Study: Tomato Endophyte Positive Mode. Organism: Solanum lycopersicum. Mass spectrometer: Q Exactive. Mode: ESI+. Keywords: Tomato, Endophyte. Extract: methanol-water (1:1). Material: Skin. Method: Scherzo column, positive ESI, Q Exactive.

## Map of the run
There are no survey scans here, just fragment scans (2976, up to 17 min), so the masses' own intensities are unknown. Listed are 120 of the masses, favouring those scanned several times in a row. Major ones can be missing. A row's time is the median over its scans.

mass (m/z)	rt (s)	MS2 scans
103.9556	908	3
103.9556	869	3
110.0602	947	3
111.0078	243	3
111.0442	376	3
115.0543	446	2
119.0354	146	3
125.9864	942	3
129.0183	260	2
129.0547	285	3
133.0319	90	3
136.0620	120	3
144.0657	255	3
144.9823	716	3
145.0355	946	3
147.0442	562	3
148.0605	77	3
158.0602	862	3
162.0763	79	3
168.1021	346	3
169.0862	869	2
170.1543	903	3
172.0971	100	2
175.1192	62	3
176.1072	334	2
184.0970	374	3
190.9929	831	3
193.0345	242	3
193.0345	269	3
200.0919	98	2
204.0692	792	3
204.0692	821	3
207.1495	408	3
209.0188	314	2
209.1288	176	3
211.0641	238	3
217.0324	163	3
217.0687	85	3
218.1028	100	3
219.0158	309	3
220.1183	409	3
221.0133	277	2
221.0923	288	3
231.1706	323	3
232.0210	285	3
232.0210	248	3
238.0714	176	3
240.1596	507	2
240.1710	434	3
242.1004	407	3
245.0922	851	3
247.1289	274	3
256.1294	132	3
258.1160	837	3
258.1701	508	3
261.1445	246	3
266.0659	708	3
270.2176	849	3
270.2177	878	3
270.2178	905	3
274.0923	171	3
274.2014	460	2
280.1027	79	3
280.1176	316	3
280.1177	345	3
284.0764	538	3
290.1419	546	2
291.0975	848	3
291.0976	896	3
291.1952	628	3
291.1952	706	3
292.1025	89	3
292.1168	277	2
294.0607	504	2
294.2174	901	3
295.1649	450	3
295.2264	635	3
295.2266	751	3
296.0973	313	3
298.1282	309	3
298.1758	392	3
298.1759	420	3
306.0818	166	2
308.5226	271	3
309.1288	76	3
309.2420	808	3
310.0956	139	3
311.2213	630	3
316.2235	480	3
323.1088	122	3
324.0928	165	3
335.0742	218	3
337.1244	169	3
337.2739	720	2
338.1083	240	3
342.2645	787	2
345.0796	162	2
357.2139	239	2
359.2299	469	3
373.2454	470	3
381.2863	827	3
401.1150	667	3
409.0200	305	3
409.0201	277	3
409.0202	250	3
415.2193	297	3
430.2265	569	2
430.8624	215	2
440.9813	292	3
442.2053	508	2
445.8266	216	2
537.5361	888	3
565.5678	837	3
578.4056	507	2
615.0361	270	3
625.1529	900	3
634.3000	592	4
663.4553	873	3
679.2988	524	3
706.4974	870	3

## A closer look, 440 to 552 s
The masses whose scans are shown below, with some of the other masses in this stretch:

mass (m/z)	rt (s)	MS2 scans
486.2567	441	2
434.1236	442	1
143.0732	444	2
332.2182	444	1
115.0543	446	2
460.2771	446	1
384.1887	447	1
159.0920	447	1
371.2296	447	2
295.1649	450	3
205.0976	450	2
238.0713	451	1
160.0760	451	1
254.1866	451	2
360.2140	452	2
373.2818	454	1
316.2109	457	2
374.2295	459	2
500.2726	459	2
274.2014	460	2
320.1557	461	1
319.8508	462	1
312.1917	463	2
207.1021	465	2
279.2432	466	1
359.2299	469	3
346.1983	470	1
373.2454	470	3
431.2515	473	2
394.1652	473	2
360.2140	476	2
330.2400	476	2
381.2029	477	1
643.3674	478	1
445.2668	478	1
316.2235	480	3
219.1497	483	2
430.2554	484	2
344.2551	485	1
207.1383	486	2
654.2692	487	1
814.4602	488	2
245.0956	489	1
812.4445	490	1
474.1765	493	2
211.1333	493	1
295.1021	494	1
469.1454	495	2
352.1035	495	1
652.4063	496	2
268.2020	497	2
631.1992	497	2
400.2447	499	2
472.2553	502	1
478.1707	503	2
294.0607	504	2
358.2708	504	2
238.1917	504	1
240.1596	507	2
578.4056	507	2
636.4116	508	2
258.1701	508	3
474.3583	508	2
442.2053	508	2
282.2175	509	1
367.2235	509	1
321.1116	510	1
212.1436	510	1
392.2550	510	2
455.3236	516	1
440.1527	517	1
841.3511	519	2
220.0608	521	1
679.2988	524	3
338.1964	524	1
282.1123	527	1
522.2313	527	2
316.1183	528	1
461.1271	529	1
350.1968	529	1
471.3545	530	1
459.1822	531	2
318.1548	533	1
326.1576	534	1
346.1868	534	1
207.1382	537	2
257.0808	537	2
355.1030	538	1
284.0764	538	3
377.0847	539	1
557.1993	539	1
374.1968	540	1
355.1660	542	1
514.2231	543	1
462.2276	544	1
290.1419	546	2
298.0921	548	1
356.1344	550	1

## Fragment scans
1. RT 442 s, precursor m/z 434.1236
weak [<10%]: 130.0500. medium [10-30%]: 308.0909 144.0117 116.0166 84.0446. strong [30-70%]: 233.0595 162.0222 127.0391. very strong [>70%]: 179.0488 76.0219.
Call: Ion C16H24N3O9S+, likely [M+H]+ of C16H23N3O9S; structure open. Confidence 0.95.
Fragment ions: m/z 308.0909 C10H18N3O6S+; m/z 162.0222 C5H8NO3S+; m/z 144.0117 C5H6NO2S+; m/z 130.0500 C5H8NO3+; m/z 127.0391 C6H7O3+; m/z 116.0166 C4H6NOS+; m/z 84.0446 C4H6NO+; m/z 76.0219 C2H6NS+

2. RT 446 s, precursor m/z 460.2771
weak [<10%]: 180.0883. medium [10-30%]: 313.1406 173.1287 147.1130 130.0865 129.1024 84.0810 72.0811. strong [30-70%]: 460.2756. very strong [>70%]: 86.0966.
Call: Ion C20H38N5O7+, likely [M+H]+ of C20H37N5O7; structure open. Confidence 0.92.
Fragment ions: m/z 460.2756 C20H38N5O7+ precursor; m/z 313.1406 C14H21N2O6+; m/z 180.0883 C7H10N5O+; m/z 173.1287 C8H17N2O2+; m/z 147.1130 C6H15N2O2+; m/z 130.0865 C6H12NO2+; m/z 129.1024 C6H13N2O+; m/z 86.0966 C5H12N+; m/z 84.0810 C5H10N+; m/z 72.0811 C4H10N+

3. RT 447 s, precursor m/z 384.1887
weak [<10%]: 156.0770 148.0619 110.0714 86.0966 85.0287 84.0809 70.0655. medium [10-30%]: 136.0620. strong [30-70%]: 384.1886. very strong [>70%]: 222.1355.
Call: Ion C16H26N5O6+, likely [M+H]+ of C16H25N5O6; structure open. Confidence 0.97.
Fragment ions: m/z 384.1886 C16H26N5O6+ precursor; m/z 222.1355 C10H16N5O+; m/z 156.0770 C6H10N3O2+; m/z 136.0620 C5H6N5+; m/z 110.0714 C5H8N3+; m/z 70.0655 C4H8N+
Structure candidates for C16H25N5O6 [M+H]+, most likely first: Dihydrozeatin O-Glucoside, CC(CCNc1ncnc2[nH]cnc12)COC1OC(CO)C(O)C(O)C1O: 0.22; Dihydrozeatin-9-glucoside, CC(CO)CCNc1ncnc2c1ncn2C1OC(CO)C(O)C(O)C1O: 0.20; dihydrozeatin-7-N-glucose, CC(CO)CCNc1ncnc2ncn(C3OC(CO)C(O)C(O)C3O)c12: 0.19; something else: 0.39

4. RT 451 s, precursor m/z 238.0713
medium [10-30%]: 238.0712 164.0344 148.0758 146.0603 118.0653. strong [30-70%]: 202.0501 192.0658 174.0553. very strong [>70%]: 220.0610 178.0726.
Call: Ion C11H12NO5+, likely [M+H]+ of C11H11NO5; structure open. Confidence 0.83.
Fragment ions: m/z 238.0712 C11H12NO5+ precursor; m/z 220.0610 C11H10NO4+; m/z 202.0501 C11H8NO3+; m/z 192.0658 C10H10NO3+; m/z 174.0553 C10H8NO2+; m/z 164.0344 C8H6NO3+; m/z 148.0758 C9H10NO+; m/z 146.0603 C9H8NO+; m/z 118.0653 C8H8N+

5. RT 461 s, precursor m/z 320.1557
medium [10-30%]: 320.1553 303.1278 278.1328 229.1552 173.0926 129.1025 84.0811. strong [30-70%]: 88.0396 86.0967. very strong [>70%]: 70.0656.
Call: Low-mass fragments fit 173.0926 C7H13N2O3+, 129.1025 C6H13N2O+, 88.0396 C3H6NO2+, 86.0967 C5H12N+, 84.0811 C5H10N+, 70.0656 C4H8N+. Often a marker: 86.0967 (leucine or isoleucine immonium), 84.0811 (lysine or pipecolate immonium), 70.0656 (proline immonium); isomers are possible. Formula: undetermined. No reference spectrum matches.

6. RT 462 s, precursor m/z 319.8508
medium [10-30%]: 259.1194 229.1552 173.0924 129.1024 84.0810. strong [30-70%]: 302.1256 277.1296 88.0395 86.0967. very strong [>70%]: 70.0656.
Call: Low-mass fragments fit 88.0395 C3H6NO2+, 86.0967 C5H12N+, 84.0810 C5H10N+, 70.0656 C4H8N+. Often a marker: 86.0967 (leucine or isoleucine immonium), 84.0810 (lysine or pipecolate immonium), 70.0656 (proline immonium); isomers are possible. Formula: undetermined. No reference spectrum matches.

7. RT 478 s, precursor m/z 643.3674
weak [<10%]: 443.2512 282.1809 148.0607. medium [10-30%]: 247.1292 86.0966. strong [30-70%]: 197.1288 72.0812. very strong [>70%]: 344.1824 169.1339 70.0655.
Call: Low-mass fragments fit 169.1339 C9H17N2O+, 86.0966 C5H12N+, 72.0812 C4H10N+, 70.0655 C4H8N+. Often a marker: 86.0966 (leucine or isoleucine immonium), 70.0655 (proline immonium); isomers are possible. Ranked ion formulas (unconfirmed): C29H51N6O10+, score 0.15. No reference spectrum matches.

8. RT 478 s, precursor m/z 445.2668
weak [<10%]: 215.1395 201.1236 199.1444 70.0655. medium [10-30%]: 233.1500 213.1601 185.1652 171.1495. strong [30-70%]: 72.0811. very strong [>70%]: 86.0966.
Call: Ion C20H37N4O7+, likely [M+H]+ of C20H36N4O7; structure open. Confidence 0.89.
Fragment ions: m/z 233.1500 C10H21N2O4+; m/z 215.1395 C10H19N2O3+; m/z 213.1601 C11H21N2O2+; m/z 201.1236 C9H17N2O3+; m/z 199.1444 C10H19N2O2+; m/z 185.1652 C10H21N2O+; m/z 171.1495 C9H19N2O+; m/z 86.0966 C5H12N+; m/z 72.0811 C4H10N+; m/z 70.0655 C4H8N+
Structure candidates for C20H36N4O7 [M+H]+, most likely first: CCC(C)C(NC(=O)C(C)NC(=O)C(CCC(=O)O)NC(=O)C(N)CC(C)C)C(=O)O (in silico): 0.10; something else: 0.90

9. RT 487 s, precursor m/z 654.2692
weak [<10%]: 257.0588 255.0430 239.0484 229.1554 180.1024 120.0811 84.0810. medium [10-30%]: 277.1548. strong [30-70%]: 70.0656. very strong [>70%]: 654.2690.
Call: Low-mass fragments fit 120.0811 C8H10N+, 84.0810 C5H10N+, 70.0656 C4H8N+. Often a marker: 70.0656 (proline immonium); isomers are possible. Formula: undetermined. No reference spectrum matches.

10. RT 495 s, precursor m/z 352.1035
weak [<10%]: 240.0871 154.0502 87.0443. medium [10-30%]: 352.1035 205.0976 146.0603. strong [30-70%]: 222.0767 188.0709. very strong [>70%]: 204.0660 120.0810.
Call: Low-mass fragments fit 154.0502 C7H8NO3+, 120.0810 C8H10N+, 87.0443 C4H7O2+. Often a marker: 120.0810 (phenylalanine immonium); isomers are possible. Formula: undetermined. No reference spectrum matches.

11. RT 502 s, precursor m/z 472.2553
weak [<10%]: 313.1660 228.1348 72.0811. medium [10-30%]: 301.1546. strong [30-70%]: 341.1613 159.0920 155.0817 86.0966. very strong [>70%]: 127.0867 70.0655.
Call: [M+H]+ of C24H33N5O5; a weak lead is CC(C)CC(NC(=O)C(Cc1c[nH]c2ccccc12)NC(=O)C1CCCN1C(=O)CN)C(=O)O or something close to it. Confidence 0.52. Likely class: Polypeptides.
Fragment ions: m/z 341.1613 C18H21N4O3+; m/z 313.1660 C17H21N4O2+; m/z 301.1546 C17H21N2O3+; m/z 228.1348 C10H18N3O3+; m/z 159.0920 C10H11N2+; m/z 155.0817 C7H11N2O2+; m/z 127.0867 C6H11N2O+; m/z 86.0966 C5H12N+; m/z 72.0811 C4H10N+; m/z 70.0655 C4H8N+
Structure candidates for C24H33N5O5 [M+H]+, most likely first: CC(C)CC(NC(=O)C(Cc1c[nH]c2ccccc12)NC(=O)C1CCCN1C(=O)CN)C(=O)O: 0.06; CCC(C)C(NC(=O)C(Cc1c[nH]c2ccccc12)NC(=O)C1CCCN1C(=O)CN)C(=O)O (in silico): 0.04; something else: 0.90

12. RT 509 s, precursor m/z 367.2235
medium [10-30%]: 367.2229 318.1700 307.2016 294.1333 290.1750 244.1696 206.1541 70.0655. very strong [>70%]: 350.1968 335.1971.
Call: The ion is C19H31N2O5+. Confidence 0.94.
Fragment ions: m/z 367.2229 C19H31N2O5+ precursor; m/z 350.1968 C19H28NO5+; m/z 335.1971 C18H27N2O4+; m/z 318.1700 C18H24NO4+; m/z 307.2016 C17H27N2O3+; m/z 294.1333 C15H20NO5+; m/z 290.1750 C17H24NO3+; m/z 244.1696 C16H22NO+; m/z 206.1541 C13H20NO+; m/z 70.0655 C4H8N+

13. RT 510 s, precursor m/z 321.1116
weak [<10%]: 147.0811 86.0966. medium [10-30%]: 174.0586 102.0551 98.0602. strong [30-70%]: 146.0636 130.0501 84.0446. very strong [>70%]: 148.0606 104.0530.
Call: Ion C12H21N2O6S+, likely [M+H]+ of C12H20N2O6S; structure open. Confidence 0.97.
Fragment ions: m/z 174.0586 C7H12NO2S+; m/z 148.0606 C5H10NO4+; m/z 146.0636 C6H12NOS+; m/z 130.0501 C5H8NO3+; m/z 104.0530 C4H10NS+; m/z 102.0551 C4H8NO2+; m/z 98.0602 C5H8NO+; m/z 86.0966 C5H12N+; m/z 84.0446 C4H6NO+
Structure candidates for C12H20N2O6S [M+H]+, most likely first: CSCCC(NC(C)=O)C(=O)NC(CCC(=O)O)C(=O)O (in silico): 0.23; something else: 0.77

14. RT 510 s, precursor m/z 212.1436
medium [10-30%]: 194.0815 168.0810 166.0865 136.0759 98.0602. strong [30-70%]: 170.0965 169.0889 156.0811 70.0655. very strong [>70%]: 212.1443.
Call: Ion C15H18N+, likely [M+H]+ of C15H17N; structure open. Confidence 0.76.
Fragment ions: m/z 212.1443 C15H18N+ precursor; m/z 170.0965 C12H12N+; m/z 169.0889 C12H11N+•; m/z 168.0810 C12H10N+; m/z 156.0811 C11H10N+; m/z 70.0655 C4H8N+

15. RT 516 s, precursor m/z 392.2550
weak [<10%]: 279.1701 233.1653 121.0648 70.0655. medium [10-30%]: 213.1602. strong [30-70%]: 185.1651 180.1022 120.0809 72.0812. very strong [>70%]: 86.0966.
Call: Ion C21H34N3O4+, likely [M+H]+ of C21H33N3O4; structure open. Confidence 0.98.
Fragment ions: m/z 279.1701 C15H23N2O3+; m/z 213.1602 C11H21N2O2+; m/z 185.1651 C10H21N2O+; m/z 180.1022 C10H14NO2+; m/z 120.0809 C8H10N+; m/z 86.0966 C5H12N+; m/z 72.0812 C4H10N+; m/z 70.0655 C4H8N+

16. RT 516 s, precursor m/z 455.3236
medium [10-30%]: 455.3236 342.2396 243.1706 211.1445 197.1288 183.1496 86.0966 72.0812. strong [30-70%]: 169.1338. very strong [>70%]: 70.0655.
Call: Ion C23H43N4O5+, likely [M+H]+ of C23H42N4O5; structure open. Confidence 1.00. Likely class: Polypeptides.
Fragment ions: m/z 455.3236 C23H43N4O5+ precursor; m/z 342.2396 C17H32N3O4+; m/z 243.1706 C12H23N2O3+; m/z 211.1445 C11H19N2O2+; m/z 197.1288 C10H17N2O2+; m/z 183.1496 C10H19N2O+; m/z 169.1338 C9H17N2O+; m/z 86.0966 C5H12N+; m/z 72.0812 C4H10N+; m/z 70.0655 C4H8N+

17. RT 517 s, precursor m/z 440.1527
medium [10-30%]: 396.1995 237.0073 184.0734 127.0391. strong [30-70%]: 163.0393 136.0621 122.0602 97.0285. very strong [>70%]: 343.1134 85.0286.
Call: Low-mass fragments fit 136.0621 C5H6N5+, 127.0391 C6H7O3+, 122.0602 C7H8NO+, 97.0285 C5H5O2+, 85.0286 C4H5O2+. Often a marker: 136.0621 (protonated adenine); isomers are possible. Formula: undetermined. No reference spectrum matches.

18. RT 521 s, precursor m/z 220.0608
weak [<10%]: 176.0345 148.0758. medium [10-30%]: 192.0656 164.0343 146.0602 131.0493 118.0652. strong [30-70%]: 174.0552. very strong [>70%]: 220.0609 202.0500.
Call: The ion is C11H10NO4+. Confidence 1.00.
Fragment ions: m/z 220.0609 C11H10NO4+ precursor; m/z 202.0500 C11H8NO3+; m/z 192.0656 C10H10NO3+; m/z 176.0345 C9H6NO3+; m/z 174.0552 C10H8NO2+; m/z 164.0343 C8H6NO3+; m/z 148.0758 C9H10NO+; m/z 146.0602 C9H8NO+; m/z 131.0493 C9H7O+; m/z 118.0652 C8H8N+

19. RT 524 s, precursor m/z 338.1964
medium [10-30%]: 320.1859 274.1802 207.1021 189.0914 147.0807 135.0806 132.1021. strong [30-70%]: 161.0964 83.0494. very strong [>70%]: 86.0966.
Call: The ion is C18H28NO5+. Confidence 1.00. Likely class: Carboxylic acids and derivatives.
Fragment ions: m/z 320.1859 C18H26NO4+; m/z 274.1802 C17H24NO2+; m/z 207.1021 C12H15O3+; m/z 189.0914 C12H13O2+; m/z 161.0964 C11H13O+; m/z 147.0807 C10H11O+; m/z 135.0806 C9H11O+; m/z 132.1021 C6H14NO2+; m/z 86.0966 C5H12N+; m/z 83.0494 C5H7O+
Structure candidates for C18H27NO5 [M+H]+, most likely first: CCC(C)C(NC(=O)CC1CCC(=O)C1CC=CCC=O)C(=O)O: 0.12; something else: 0.88

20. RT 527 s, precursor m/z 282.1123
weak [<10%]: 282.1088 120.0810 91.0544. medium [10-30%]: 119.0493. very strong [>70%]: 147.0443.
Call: The ion is C17H16NO3+. Confidence 0.97.
Fragment ions: m/z 147.0443 C9H7O2+; m/z 120.0810 C8H10N+; m/z 119.0493 C8H7O+

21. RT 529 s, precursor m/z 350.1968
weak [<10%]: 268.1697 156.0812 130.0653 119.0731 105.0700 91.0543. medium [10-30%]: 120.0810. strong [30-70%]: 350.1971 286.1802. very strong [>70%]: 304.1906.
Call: Ion C19H28NO5+, likely [M+H]+ of C19H27NO5; structure open. Confidence 0.92.
Fragment ions: m/z 350.1971 C19H28NO5+ precursor; m/z 304.1906 C18H26NO3+; m/z 286.1802 C18H24NO2+; m/z 268.1697 C18H22NO+; m/z 156.0812 C11H10N+; m/z 130.0653 C9H8N+; m/z 120.0810 C8H10N+; m/z 105.0700 C8H9+

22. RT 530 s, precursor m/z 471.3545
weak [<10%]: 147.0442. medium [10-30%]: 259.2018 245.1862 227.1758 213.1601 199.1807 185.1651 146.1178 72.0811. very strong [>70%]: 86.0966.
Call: Ion C24H47N4O5+, likely [M+H]+ of C24H46N4O5; structure open. Confidence 0.93.
Fragment ions: m/z 259.2018 C13H27N2O3+; m/z 245.1862 C12H25N2O3+; m/z 227.1758 C12H23N2O2+; m/z 213.1601 C11H21N2O2+; m/z 199.1807 C11H23N2O+; m/z 185.1651 C10H21N2O+; m/z 147.0442 C9H7O2+; m/z 146.1178 C7H16NO2+; m/z 86.0966 C5H12N+; m/z 72.0811 C4H10N+

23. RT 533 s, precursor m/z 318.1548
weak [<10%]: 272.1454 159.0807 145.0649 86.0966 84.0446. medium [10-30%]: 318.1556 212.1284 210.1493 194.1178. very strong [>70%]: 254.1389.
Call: The ion is C14H24NO7+. Confidence 1.00. Likely class: Carboxylic acids and derivatives.
Fragment ions: m/z 318.1556 C14H24NO7+ precursor; m/z 254.1389 C13H20NO4+; m/z 212.1284 C11H18NO3+; m/z 210.1493 C12H20NO2+; m/z 194.1178 C11H16NO2+; m/z 159.0807 C11H11O+; m/z 145.0649 C10H9O+; m/z 86.0966 C5H12N+; m/z 84.0446 C4H6NO+

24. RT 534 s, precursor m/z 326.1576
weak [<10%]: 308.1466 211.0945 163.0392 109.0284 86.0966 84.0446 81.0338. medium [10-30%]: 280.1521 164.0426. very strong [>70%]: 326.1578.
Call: Ion C14H25NNaO6+, likely [M+Na]+ of C14H25NO6; structure open. Confidence 0.94.
Fragment ions: m/z 326.1578 C14H25NNaO6+ precursor; m/z 308.1466 C14H23NNaO5+; m/z 280.1521 C13H23NNaO4+; m/z 211.0945 C9H16NaO4+; m/z 163.0392 C9H7O3+; m/z 109.0284 C6H5O2+; m/z 86.0966 C5H12N+; m/z 84.0446 C4H6NO+; m/z 81.0338 C5H5O+

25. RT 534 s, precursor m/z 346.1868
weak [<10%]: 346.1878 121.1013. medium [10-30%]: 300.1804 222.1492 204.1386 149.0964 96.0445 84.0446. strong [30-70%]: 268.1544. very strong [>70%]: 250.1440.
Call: Ion C16H28NO7+, likely [M+H]+ of C16H27NO7; structure open. Confidence 1.00. Likely class: Carboxylic acids and derivatives.
Fragment ions: m/z 346.1878 C16H28NO7+ precursor; m/z 300.1804 C15H26NO5+; m/z 268.1544 C14H22NO4+; m/z 250.1440 C14H20NO3+; m/z 222.1492 C13H20NO2+; m/z 204.1386 C13H18NO+; m/z 149.0964 C10H13O+; m/z 121.1013 C9H13+; m/z 96.0445 C5H6NO+; m/z 84.0446 C4H6NO+

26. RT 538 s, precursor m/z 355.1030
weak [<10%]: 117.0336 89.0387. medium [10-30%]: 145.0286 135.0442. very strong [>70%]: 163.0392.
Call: C16H18O9, seen as [M+H]+. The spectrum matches Chlorogenic Acid, O=C(C=Cc1ccc(O)c(O)c1)OC1CC(O)(C(=O)O)CC(O)C1O (MSI level 2). Ambiguous: Cryptochlorogenic acid (O=C(C=Cc1ccc(O)c(O)c1)OC1C(O)CC(O)(C(=O)O)CC1O) fits too.
Fragment ions: m/z 163.0392 C9H7O3+; m/z 145.0286 C9H5O2+; m/z 135.0442 C8H7O2+; m/z 117.0336 C8H5O+; m/z 89.0387 C7H5+

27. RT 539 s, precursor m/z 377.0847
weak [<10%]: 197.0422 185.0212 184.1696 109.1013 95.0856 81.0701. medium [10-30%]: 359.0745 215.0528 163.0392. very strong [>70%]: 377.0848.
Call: Appears at about the same time as scan 26, and together they fit one molecule, C16H18O9, as [M+H]+ there and [M+Na]+ here. Without that clue: Neutral losses: H2O to 359.0745. Low-mass fragments fit 109.1013 C8H13+, 95.0856 C7H11+, 81.0701 C6H9+. Ranked ion formulas (unconfirmed): C14H21N2O6S2+, score 0.28. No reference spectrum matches.

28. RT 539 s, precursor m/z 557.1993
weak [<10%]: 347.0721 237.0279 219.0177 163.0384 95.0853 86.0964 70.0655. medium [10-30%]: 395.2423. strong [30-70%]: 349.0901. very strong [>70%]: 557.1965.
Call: Low-mass fragments fit 86.0964 C5H12N+, 70.0655 C4H8N+. Formula: undetermined. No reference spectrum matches.

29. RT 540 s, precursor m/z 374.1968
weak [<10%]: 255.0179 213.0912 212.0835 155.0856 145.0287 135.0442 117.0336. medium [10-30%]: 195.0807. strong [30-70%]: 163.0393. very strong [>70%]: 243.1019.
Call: Best ion formula, uncertain: C21H28NO5+. Confidence 0.76.
Fragment ions: m/z 243.1019 C15H15O3+; m/z 195.0807 C14H11O+; m/z 163.0393 C9H7O3+; m/z 145.0287 C9H5O2+; m/z 135.0442 C8H7O2+

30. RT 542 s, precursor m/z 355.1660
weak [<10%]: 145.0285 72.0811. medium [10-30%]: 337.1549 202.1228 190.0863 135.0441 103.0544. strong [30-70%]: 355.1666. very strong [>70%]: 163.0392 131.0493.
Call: Ion C20H23N2O4+, likely [M+H]+ of C20H22N2O4; structure open. Confidence 0.93.
Fragment ions: m/z 355.1666 C20H23N2O4+ precursor; m/z 337.1549 C20H21N2O3+; m/z 202.1228 C13H16NO+; m/z 190.0863 C11H12NO2+; m/z 163.0392 C9H7O3+; m/z 145.0285 C9H5O2+; m/z 135.0441 C8H7O2+; m/z 131.0493 C9H7O+; m/z 103.0544 C8H7+; m/z 72.0811 C4H10N+

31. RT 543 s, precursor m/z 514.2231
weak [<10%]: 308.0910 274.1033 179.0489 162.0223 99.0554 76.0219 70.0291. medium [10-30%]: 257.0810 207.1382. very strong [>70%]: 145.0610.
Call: Low-mass fragments fit 145.0610 C5H9N2O3+, 70.0291 C3H4NO+. Ranked ion formulas (unconfirmed): C23H36N3O8S+, score 0.18. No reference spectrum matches.

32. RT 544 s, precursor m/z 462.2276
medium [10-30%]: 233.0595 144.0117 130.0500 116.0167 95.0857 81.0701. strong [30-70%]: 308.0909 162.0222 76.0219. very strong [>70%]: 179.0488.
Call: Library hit: CCCCCCCCCC(=O)NC(CCC(=O)NC(CS)C(=O)NCC(=O)O)C(=O)O; C20H35N3O7S; [M+H]+.
Fragment ions: m/z 308.0909 C10H18N3O6S+; m/z 162.0222 C5H8NO3S+; m/z 144.0117 C5H6NO2S+; m/z 130.0500 C5H8NO3+; m/z 116.0167 C4H6NOS+; m/z 95.0857 C7H11+; m/z 81.0701 C6H9+; m/z 76.0219 C2H6NS+

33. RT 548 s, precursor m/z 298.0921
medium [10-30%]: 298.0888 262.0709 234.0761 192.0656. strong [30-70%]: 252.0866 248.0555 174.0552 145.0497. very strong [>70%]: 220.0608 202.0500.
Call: Ion C13H16NO7+, likely [M+H]+ of C13H15NO7; structure open. Confidence 1.00. Likely class: Carboxylic acids and derivatives.
Fragment ions: m/z 262.0709 C13H12NO5+; m/z 252.0866 C12H14NO5+; m/z 248.0555 C12H10NO5+; m/z 234.0761 C12H12NO4+; m/z 220.0608 C11H10NO4+; m/z 202.0500 C11H8NO3+; m/z 192.0656 C10H10NO3+; m/z 174.0552 C10H8NO2+; m/z 145.0497 C6H9O4+

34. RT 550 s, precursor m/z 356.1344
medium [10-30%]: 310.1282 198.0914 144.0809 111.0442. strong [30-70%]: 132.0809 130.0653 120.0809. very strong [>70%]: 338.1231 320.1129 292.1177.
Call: Ion C16H22NO8+, likely [M+H]+ of C16H21NO8; structure open. Confidence 0.98.
Fragment ions: m/z 338.1231 C16H20NO7+; m/z 320.1129 C16H18NO6+; m/z 310.1282 C15H20NO6+; m/z 292.1177 C15H18NO5+; m/z 198.0914 C13H12NO+; m/z 144.0809 C10H10N+; m/z 132.0809 C9H10N+; m/z 130.0653 C9H8N+; m/z 120.0809 C8H10N+; m/z 111.0442 C6H7O2+
Structure candidates for C16H21NO8 [M+H]+, most likely first: COC1C(C(=O)NC(Cc2ccccc2)C(=O)O)OC(O)C(O)C1O (in silico): 0.10; COC1C(O)OC(C(=O)NC(Cc2ccccc2)C(=O)O)C(O)C1O (in silico): 0.03; something else: 0.87

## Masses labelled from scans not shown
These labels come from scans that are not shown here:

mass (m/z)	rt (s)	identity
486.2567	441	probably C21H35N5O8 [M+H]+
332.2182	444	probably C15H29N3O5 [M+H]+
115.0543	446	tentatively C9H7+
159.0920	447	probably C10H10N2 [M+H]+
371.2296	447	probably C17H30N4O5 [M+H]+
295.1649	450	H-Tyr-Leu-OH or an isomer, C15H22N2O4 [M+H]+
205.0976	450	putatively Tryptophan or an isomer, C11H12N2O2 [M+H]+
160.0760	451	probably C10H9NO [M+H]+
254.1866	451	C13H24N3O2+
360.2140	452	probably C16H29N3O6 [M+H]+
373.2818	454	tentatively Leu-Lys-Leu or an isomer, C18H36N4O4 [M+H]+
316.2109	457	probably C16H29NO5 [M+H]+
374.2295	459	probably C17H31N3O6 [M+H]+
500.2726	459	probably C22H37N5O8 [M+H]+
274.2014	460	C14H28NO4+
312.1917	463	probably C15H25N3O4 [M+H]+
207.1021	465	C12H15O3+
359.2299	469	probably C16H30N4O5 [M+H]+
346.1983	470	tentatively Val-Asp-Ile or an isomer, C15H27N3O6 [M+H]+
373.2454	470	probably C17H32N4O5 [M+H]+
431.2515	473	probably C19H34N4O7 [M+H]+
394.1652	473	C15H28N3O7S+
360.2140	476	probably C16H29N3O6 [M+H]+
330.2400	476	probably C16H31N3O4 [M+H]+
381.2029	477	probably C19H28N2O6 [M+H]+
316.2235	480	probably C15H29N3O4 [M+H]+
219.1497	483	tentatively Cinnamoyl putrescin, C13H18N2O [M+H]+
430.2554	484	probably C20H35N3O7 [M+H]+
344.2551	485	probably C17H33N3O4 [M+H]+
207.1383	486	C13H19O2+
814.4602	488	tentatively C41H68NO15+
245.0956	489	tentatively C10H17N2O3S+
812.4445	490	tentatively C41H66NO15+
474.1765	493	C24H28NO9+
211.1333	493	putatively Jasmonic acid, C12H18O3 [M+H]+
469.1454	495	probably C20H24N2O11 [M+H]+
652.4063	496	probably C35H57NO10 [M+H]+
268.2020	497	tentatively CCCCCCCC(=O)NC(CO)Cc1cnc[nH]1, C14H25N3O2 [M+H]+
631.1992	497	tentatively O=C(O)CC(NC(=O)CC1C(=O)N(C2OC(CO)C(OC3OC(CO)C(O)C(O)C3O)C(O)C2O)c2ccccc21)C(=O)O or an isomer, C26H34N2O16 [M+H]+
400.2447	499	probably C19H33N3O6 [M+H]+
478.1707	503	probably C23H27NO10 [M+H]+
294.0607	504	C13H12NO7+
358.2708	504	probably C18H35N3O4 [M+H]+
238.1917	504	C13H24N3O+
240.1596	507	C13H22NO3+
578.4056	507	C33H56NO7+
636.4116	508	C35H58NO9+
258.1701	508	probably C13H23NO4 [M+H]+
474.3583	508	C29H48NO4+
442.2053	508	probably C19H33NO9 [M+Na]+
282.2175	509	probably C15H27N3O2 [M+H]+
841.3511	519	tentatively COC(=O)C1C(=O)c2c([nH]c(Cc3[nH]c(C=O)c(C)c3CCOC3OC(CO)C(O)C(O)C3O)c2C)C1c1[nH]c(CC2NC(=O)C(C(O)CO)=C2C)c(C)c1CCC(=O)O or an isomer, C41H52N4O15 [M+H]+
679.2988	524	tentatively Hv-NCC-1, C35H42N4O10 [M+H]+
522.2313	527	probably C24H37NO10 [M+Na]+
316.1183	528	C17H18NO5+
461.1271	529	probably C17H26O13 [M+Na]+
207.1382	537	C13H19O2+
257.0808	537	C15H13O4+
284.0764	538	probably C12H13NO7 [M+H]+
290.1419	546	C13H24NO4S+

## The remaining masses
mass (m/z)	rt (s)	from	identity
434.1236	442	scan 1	probably C16H23N3O9S [M+H]+
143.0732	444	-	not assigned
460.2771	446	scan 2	probably C20H37N5O7 [M+H]+
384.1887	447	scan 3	probably C16H25N5O6 [M+H]+
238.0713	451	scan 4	probably C11H11NO5 [M+H]+
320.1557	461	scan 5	not assigned
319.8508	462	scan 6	not assigned
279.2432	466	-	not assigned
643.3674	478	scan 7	not assigned
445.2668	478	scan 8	probably C20H36N4O7 [M+H]+
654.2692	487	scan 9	not assigned
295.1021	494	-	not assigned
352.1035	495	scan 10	not assigned
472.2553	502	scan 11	tentatively CC(C)CC(NC(=O)C(Cc1c[nH]c2ccccc12)NC(=O)C1CCCN1C(=O)CN)C(=O)O or an isomer, C24H33N5O5 [M+H]+
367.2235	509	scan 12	C19H31N2O5+
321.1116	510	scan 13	probably C12H20N2O6S [M+H]+
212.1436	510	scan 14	probably C15H17N [M+H]+
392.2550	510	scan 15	probably C21H33N3O4 [M+H]+
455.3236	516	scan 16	probably C23H42N4O5 [M+H]+
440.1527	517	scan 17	not assigned
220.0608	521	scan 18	C11H10NO4+
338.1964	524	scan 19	C18H28NO5+
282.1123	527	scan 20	C17H16NO3+
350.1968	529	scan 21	probably C19H27NO5 [M+H]+
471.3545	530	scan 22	probably C24H46N4O5 [M+H]+
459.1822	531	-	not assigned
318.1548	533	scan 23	C14H24NO7+
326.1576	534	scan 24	probably C14H25NO6 [M+Na]+
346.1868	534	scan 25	probably C16H27NO7 [M+H]+
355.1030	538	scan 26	putatively Chlorogenic Acid or an isomer, C16H18O9 [M+H]+
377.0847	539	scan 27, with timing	probably [M+Na]+ of the molecule that gives 355.1030 (putatively Chlorogenic Acid or an isomer)
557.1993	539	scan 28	not assigned
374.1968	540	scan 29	tentatively C21H28NO5+
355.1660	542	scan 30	probably C20H22N2O4 [M+H]+
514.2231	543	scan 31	not assigned
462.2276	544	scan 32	putatively CCCCCCCCCC(=O)NC(CCC(=O)NC(CS)C(=O)NCC(=O)O)C(=O)O, C20H35N3O7S [M+H]+
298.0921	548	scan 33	probably C13H15NO7 [M+H]+
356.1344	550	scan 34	probably C16H21NO8 [M+H]+

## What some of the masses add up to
- At 538 s, 2 masses probably come from one molecule, putatively Chlorogenic Acid or an isomer (C16H18O9): 355.1030 [M+H]+ and 377.0847 [M+Na]+.